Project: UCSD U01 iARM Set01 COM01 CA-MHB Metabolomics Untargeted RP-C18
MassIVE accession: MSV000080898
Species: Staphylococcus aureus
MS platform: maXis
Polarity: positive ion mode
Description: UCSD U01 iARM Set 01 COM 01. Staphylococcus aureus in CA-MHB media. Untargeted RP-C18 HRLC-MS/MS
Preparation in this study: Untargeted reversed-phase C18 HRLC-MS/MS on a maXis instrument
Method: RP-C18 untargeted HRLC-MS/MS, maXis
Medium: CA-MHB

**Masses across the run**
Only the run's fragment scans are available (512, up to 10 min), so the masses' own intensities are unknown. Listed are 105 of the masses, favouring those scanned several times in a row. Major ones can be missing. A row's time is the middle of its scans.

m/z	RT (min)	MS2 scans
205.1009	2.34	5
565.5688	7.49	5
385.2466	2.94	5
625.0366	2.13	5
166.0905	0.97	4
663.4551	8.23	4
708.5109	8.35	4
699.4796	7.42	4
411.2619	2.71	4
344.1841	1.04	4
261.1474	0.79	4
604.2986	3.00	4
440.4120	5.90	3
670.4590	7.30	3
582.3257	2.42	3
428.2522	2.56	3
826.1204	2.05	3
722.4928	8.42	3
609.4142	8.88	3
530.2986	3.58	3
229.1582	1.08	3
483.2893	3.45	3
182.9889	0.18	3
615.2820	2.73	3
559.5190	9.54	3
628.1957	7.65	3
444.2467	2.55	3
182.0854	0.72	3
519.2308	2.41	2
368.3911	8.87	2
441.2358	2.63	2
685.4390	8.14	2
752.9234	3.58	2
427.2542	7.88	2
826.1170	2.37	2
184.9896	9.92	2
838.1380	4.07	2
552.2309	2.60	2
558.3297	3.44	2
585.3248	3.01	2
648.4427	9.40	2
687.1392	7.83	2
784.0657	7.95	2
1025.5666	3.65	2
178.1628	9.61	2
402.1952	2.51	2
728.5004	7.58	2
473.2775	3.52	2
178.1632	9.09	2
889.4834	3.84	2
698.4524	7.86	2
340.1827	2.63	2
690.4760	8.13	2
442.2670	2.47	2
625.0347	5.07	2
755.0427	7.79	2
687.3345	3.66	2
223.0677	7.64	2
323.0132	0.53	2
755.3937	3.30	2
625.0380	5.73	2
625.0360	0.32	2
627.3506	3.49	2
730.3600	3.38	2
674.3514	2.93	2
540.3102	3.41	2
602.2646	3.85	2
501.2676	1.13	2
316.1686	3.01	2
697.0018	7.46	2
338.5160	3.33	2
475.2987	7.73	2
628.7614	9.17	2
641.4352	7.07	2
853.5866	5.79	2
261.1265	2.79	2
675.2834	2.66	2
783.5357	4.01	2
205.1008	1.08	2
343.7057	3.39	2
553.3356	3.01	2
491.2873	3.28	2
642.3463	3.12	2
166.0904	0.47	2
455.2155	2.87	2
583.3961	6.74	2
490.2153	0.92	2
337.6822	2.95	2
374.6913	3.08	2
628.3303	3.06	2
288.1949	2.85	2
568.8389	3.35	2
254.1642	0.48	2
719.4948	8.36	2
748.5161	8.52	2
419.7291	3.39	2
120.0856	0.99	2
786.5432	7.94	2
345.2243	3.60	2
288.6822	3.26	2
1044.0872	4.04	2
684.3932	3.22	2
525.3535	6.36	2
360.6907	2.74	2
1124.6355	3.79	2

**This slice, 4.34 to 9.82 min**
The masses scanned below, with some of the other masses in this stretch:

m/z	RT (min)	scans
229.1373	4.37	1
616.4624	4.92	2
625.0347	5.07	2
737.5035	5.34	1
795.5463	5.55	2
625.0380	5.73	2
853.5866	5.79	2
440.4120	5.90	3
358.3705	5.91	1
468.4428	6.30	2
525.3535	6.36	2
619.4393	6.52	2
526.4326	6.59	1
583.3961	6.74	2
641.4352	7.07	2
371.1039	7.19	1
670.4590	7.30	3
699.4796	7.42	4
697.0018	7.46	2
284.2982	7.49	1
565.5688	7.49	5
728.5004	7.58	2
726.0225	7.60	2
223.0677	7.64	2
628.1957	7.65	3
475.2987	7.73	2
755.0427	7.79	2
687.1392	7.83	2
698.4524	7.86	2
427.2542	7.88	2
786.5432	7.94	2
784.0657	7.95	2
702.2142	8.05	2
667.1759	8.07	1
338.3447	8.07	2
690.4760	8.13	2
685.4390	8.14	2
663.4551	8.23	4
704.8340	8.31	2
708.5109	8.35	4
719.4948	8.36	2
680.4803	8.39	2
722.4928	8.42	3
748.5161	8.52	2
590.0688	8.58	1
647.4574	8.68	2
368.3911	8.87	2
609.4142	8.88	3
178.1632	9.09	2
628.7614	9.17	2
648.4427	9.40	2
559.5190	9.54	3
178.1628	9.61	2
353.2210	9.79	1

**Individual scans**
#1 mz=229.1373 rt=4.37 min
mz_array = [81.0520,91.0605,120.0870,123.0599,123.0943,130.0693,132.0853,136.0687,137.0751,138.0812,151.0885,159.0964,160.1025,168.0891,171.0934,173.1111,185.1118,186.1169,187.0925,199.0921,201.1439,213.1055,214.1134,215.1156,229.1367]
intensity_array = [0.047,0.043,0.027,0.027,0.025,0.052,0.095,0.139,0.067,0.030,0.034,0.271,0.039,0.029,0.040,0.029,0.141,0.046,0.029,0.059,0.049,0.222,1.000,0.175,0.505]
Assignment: Ranked ion formulas (unconfirmed): C11H21N2OS+, score 0.19.

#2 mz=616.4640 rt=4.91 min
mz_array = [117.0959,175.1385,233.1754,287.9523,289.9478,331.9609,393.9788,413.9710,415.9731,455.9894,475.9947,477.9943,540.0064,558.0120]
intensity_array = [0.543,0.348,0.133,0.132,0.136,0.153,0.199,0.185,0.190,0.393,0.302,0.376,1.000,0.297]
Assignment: Ion formula probably C30H66NO11+. A better scan would help confirm this. Some main peaks are unassigned, so the spectrum may be mixed.

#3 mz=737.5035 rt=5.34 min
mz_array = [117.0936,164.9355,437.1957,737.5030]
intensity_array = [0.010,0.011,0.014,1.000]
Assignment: The ion is C36H74NaO13+. This ion alone may not settle the call.

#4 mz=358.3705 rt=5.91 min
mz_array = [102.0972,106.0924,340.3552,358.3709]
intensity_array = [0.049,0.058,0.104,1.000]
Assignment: The ion is C22H48NO2+. A better scan would help confirm this.

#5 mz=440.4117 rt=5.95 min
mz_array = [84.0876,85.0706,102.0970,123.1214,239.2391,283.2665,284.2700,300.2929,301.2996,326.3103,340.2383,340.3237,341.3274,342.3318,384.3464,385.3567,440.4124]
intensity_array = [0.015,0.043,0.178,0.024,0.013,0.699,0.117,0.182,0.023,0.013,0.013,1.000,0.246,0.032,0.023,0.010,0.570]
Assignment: The ion is C27H54NO3+. A better scan would help confirm this.

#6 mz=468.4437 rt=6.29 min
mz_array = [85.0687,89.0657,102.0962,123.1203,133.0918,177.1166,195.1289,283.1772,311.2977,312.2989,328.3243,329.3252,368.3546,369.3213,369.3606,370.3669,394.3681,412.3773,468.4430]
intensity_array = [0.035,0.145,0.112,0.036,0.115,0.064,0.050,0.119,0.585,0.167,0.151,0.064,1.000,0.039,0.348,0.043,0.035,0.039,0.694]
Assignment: The ion is C29H58NO3+. A better scan would help confirm this.

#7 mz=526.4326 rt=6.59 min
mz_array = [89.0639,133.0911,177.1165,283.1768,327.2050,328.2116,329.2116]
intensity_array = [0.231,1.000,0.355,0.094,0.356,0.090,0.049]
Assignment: Ion formula probably C27H60NO8+. The call may need more than this one scan. Some main peaks are unassigned, so the spectrum may be mixed.

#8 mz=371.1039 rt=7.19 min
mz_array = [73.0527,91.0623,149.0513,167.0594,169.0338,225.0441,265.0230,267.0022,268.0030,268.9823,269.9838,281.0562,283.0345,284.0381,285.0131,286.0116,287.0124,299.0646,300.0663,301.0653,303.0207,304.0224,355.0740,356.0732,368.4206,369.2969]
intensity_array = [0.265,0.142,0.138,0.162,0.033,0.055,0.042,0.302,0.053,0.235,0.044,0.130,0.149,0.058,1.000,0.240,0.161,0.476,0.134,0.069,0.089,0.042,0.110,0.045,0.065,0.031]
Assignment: Likely siloxane background ion. (p = 0.95)

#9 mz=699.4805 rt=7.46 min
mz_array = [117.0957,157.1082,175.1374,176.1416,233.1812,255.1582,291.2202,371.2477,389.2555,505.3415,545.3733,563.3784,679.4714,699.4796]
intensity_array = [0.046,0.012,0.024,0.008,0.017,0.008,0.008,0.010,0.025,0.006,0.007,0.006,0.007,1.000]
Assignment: Likely siloxane background ion. A better scan would help confirm this. (p = 0.89)

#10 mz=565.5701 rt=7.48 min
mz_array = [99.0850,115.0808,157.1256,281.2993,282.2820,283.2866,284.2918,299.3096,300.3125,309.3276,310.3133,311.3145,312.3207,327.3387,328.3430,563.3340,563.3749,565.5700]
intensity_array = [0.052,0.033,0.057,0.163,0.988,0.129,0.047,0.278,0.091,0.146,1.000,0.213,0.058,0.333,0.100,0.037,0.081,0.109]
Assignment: Ion formula probably C36H73N2O2+. The call may need more than this one scan.

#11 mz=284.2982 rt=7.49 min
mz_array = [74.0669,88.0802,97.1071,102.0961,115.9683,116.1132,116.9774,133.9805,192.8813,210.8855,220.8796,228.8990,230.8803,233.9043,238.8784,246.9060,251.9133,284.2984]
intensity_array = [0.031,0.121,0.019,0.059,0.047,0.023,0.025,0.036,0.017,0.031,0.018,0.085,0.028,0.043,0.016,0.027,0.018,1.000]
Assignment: Likely inorganic or metal-containing ion. A better scan would help confirm this. (p = 0.78)

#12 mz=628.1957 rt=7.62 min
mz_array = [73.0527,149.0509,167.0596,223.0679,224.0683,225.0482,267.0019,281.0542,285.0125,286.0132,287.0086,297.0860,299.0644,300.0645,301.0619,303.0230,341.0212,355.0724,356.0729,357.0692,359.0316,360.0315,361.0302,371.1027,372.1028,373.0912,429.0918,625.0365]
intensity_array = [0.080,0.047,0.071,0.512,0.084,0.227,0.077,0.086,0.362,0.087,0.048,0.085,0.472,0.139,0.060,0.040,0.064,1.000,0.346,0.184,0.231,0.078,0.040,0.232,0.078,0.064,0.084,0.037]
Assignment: Likely siloxane background ion. (p = 0.95)

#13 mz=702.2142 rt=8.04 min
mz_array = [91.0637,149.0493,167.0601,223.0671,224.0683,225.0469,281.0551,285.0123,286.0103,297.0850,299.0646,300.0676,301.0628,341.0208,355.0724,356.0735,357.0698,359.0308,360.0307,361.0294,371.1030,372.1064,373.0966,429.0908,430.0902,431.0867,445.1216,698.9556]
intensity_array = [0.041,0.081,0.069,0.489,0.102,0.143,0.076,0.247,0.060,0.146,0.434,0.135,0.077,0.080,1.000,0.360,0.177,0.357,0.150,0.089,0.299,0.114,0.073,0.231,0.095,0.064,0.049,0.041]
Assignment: Likely siloxane background ion. (p = 0.95)

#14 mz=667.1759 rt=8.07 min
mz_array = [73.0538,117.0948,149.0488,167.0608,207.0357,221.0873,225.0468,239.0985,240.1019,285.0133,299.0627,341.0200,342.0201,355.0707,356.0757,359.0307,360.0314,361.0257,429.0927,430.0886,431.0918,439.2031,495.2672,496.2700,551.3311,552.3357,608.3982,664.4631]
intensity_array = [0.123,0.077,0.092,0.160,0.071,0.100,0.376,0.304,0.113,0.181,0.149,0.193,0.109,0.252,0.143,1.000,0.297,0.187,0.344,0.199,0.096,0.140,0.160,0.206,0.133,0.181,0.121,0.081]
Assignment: Likely siloxane background ion. (p = 0.95)

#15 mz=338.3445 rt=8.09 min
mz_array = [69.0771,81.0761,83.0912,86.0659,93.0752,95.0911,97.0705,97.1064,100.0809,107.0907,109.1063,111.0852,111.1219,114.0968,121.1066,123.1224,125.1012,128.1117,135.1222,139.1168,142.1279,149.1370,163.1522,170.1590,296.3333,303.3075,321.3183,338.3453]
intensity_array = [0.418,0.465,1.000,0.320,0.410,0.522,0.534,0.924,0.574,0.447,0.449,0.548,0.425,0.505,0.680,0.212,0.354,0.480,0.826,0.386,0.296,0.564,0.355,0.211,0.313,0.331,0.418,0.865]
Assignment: Losses from the precursor: NH3 to 321.3183, H2O + NH3 to 303.3075, C2H2O to 296.3333.

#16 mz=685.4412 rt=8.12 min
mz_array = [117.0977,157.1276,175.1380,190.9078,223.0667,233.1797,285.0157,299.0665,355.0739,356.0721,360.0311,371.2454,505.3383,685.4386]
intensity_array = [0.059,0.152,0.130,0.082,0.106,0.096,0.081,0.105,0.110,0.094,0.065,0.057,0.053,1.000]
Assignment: The ion is C42H63NaO4P+. This ion alone may not settle the call.

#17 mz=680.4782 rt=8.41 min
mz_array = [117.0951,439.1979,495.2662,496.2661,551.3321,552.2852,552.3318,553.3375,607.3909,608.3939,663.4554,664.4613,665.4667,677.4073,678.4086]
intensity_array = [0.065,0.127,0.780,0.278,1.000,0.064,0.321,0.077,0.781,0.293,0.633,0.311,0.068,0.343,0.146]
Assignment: Tentatively Tris(2,4-di-tert-butylphenyl)phosphate, CC(C)(C)c1ccc(OP(=O)(Oc2ccc(C(C)(C)C)cc2C(C)(C)C)Oc2ccc(C(C)(C)C)cc2C(C)(C)C)c(C(C)(C)C)c1 (C42H63O4P, [M+NH4]+). (p = 0.69). Likely class: Organic phosphoric acids and derivatives.
Fragment ions:
m/z 663.4554 C42H64O4P+ loss of NH3
m/z 607.3909 C38H56O4P+ loss of C4H11N
m/z 551.3321 C34H48O4P+
m/z 495.2662 C30H40O4P+
Ranked candidates for C42H63O4P [M+NH4]+:
Tris(2,4-di-tert-butylphenyl)phosphate, CC(C)(C)c1ccc(OP(=O)(Oc2ccc(C(C)(C)C)cc2C(C)(C)C)Oc2ccc(C(C)(C)C)cc2C(C)(C)C)c(C(C)(C)C)c1, p=69%
none of these, p=31%

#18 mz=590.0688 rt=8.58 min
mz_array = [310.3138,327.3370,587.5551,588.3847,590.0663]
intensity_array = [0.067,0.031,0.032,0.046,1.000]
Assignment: Likely inorganic or metal-containing ion. A better scan would help confirm this. (p = 0.78)

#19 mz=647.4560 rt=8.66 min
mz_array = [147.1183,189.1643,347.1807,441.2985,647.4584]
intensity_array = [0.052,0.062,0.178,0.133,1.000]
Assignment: Ion formula probably C42H64O3P+. (p = 0.78). Likely class: Benzene and substituted derivatives.
Fragment ions:
m/z 647.4584 C42H64O3P+ (precursor)
m/z 347.1807 C27H23+
m/z 189.1643 C14H21+
Ranked candidates for C42H63O3P [M+H]+:
Irgafos 168, CC(C)(C)c1ccc(OP(Oc2ccc(C(C)(C)C)cc2C(C)(C)C)Oc2ccc(C(C)(C)C)cc2C(C)(C)C)c(C(C)(C)C)c1, p=10%
tris(4-octylphenyl) phosphite, CCCCCCCCc1ccc(OP(Oc2ccc(CCCCCCCC)cc2)Oc2ccc(CCCCCCCC)cc2)cc1, p=7%
CC(C)(C)c1cc(P(c2cc(C(C)(C)C)c(O)c(C(C)(C)C)c2)c2cc(C(C)(C)C)c(O)c(C(C)(C)C)c2)cc(C(C)(C)C)c1O, p=5%
tris(3,5-ditert-butylphenyl) phosphite, CC(C)(C)c1cc(OP(Oc2cc(C(C)(C)C)cc(C(C)(C)C)c2)Oc2cc(C(C)(C)C)cc(C(C)(C)C)c2)cc(C(C)(C)C)c1, p=3%
none of these, p=75%

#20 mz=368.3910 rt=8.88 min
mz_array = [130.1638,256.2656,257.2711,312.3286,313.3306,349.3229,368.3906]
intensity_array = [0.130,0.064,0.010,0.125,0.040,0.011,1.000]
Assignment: Ion C24H50NO+, likely [M+H]+ of C24H49NO; structure open. (p = 0.99). Likely class: Fatty Acyls.
Fragment ions:
m/z 368.3906 C24H50NO+ (precursor)
m/z 312.3286 C20H42NO+ loss of C4H8
m/z 256.2656 C16H34NO+
Ranked candidates for C24H49NO [M+H]+:
N,N-dibutylhexadecanamide, CCCCCCCCCCCCCCCC(=O)N(CCCC)CCCC, p=29%
CCCCCCCCCCCCCCCC(=O)N(CC(C)C)CC(C)C (in silico), p=10%
none of these, p=61%

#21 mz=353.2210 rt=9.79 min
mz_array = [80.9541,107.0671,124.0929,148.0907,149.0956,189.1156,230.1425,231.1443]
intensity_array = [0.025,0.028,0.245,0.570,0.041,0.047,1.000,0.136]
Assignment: Reads as magnesium adduct ion (MgC13H35N3O4S+). A better scan would help confirm this. (p = 0.66)

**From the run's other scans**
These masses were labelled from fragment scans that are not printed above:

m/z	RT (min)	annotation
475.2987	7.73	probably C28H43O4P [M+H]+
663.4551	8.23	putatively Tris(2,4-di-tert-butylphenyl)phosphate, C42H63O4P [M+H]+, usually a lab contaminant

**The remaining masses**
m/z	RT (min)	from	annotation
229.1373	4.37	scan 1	unknown
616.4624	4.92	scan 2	tentatively C30H66NO11+ (the spectrum may be mixed)
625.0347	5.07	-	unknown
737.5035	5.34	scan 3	probably C36H74NaO13+
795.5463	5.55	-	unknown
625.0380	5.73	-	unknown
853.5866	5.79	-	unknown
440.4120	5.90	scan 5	probably C27H54NO3+
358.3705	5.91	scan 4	probably C22H48NO2+
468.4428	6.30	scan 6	probably C29H58NO3+
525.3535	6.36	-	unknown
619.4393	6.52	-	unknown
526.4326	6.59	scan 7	tentatively C27H60NO8+ (the spectrum may be mixed)
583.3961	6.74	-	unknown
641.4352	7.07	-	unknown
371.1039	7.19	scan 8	probably a siloxane background ion
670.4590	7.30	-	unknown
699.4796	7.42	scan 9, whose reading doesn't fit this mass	unknown
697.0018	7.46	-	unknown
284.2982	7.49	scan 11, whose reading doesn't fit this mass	unknown
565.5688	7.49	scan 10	tentatively C36H73N2O2+
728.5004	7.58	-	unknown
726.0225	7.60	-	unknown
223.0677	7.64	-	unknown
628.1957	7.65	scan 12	probably a siloxane background ion
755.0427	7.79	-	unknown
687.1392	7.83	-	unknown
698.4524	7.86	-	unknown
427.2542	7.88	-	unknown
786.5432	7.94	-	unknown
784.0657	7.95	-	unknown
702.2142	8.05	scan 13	probably a siloxane background ion
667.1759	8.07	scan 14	probably a siloxane background ion
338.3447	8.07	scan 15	unknown
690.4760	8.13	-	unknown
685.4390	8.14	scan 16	probably C42H63NaO4P+
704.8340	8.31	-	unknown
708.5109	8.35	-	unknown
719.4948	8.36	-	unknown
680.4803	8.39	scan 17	tentatively Tris(2,4-di-tert-butylphenyl)phosphate, C42H63O4P [M+NH4]+, usually a lab contaminant
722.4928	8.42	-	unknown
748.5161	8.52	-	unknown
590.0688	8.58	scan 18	probably an inorganic or metal-containing ion
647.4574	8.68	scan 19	tentatively C42H64O3P+
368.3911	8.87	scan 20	probably C24H49NO [M+H]+
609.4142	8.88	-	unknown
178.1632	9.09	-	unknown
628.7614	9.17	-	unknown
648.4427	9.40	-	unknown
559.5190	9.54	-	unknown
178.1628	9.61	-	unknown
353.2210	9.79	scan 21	probably a magnesium adduct ion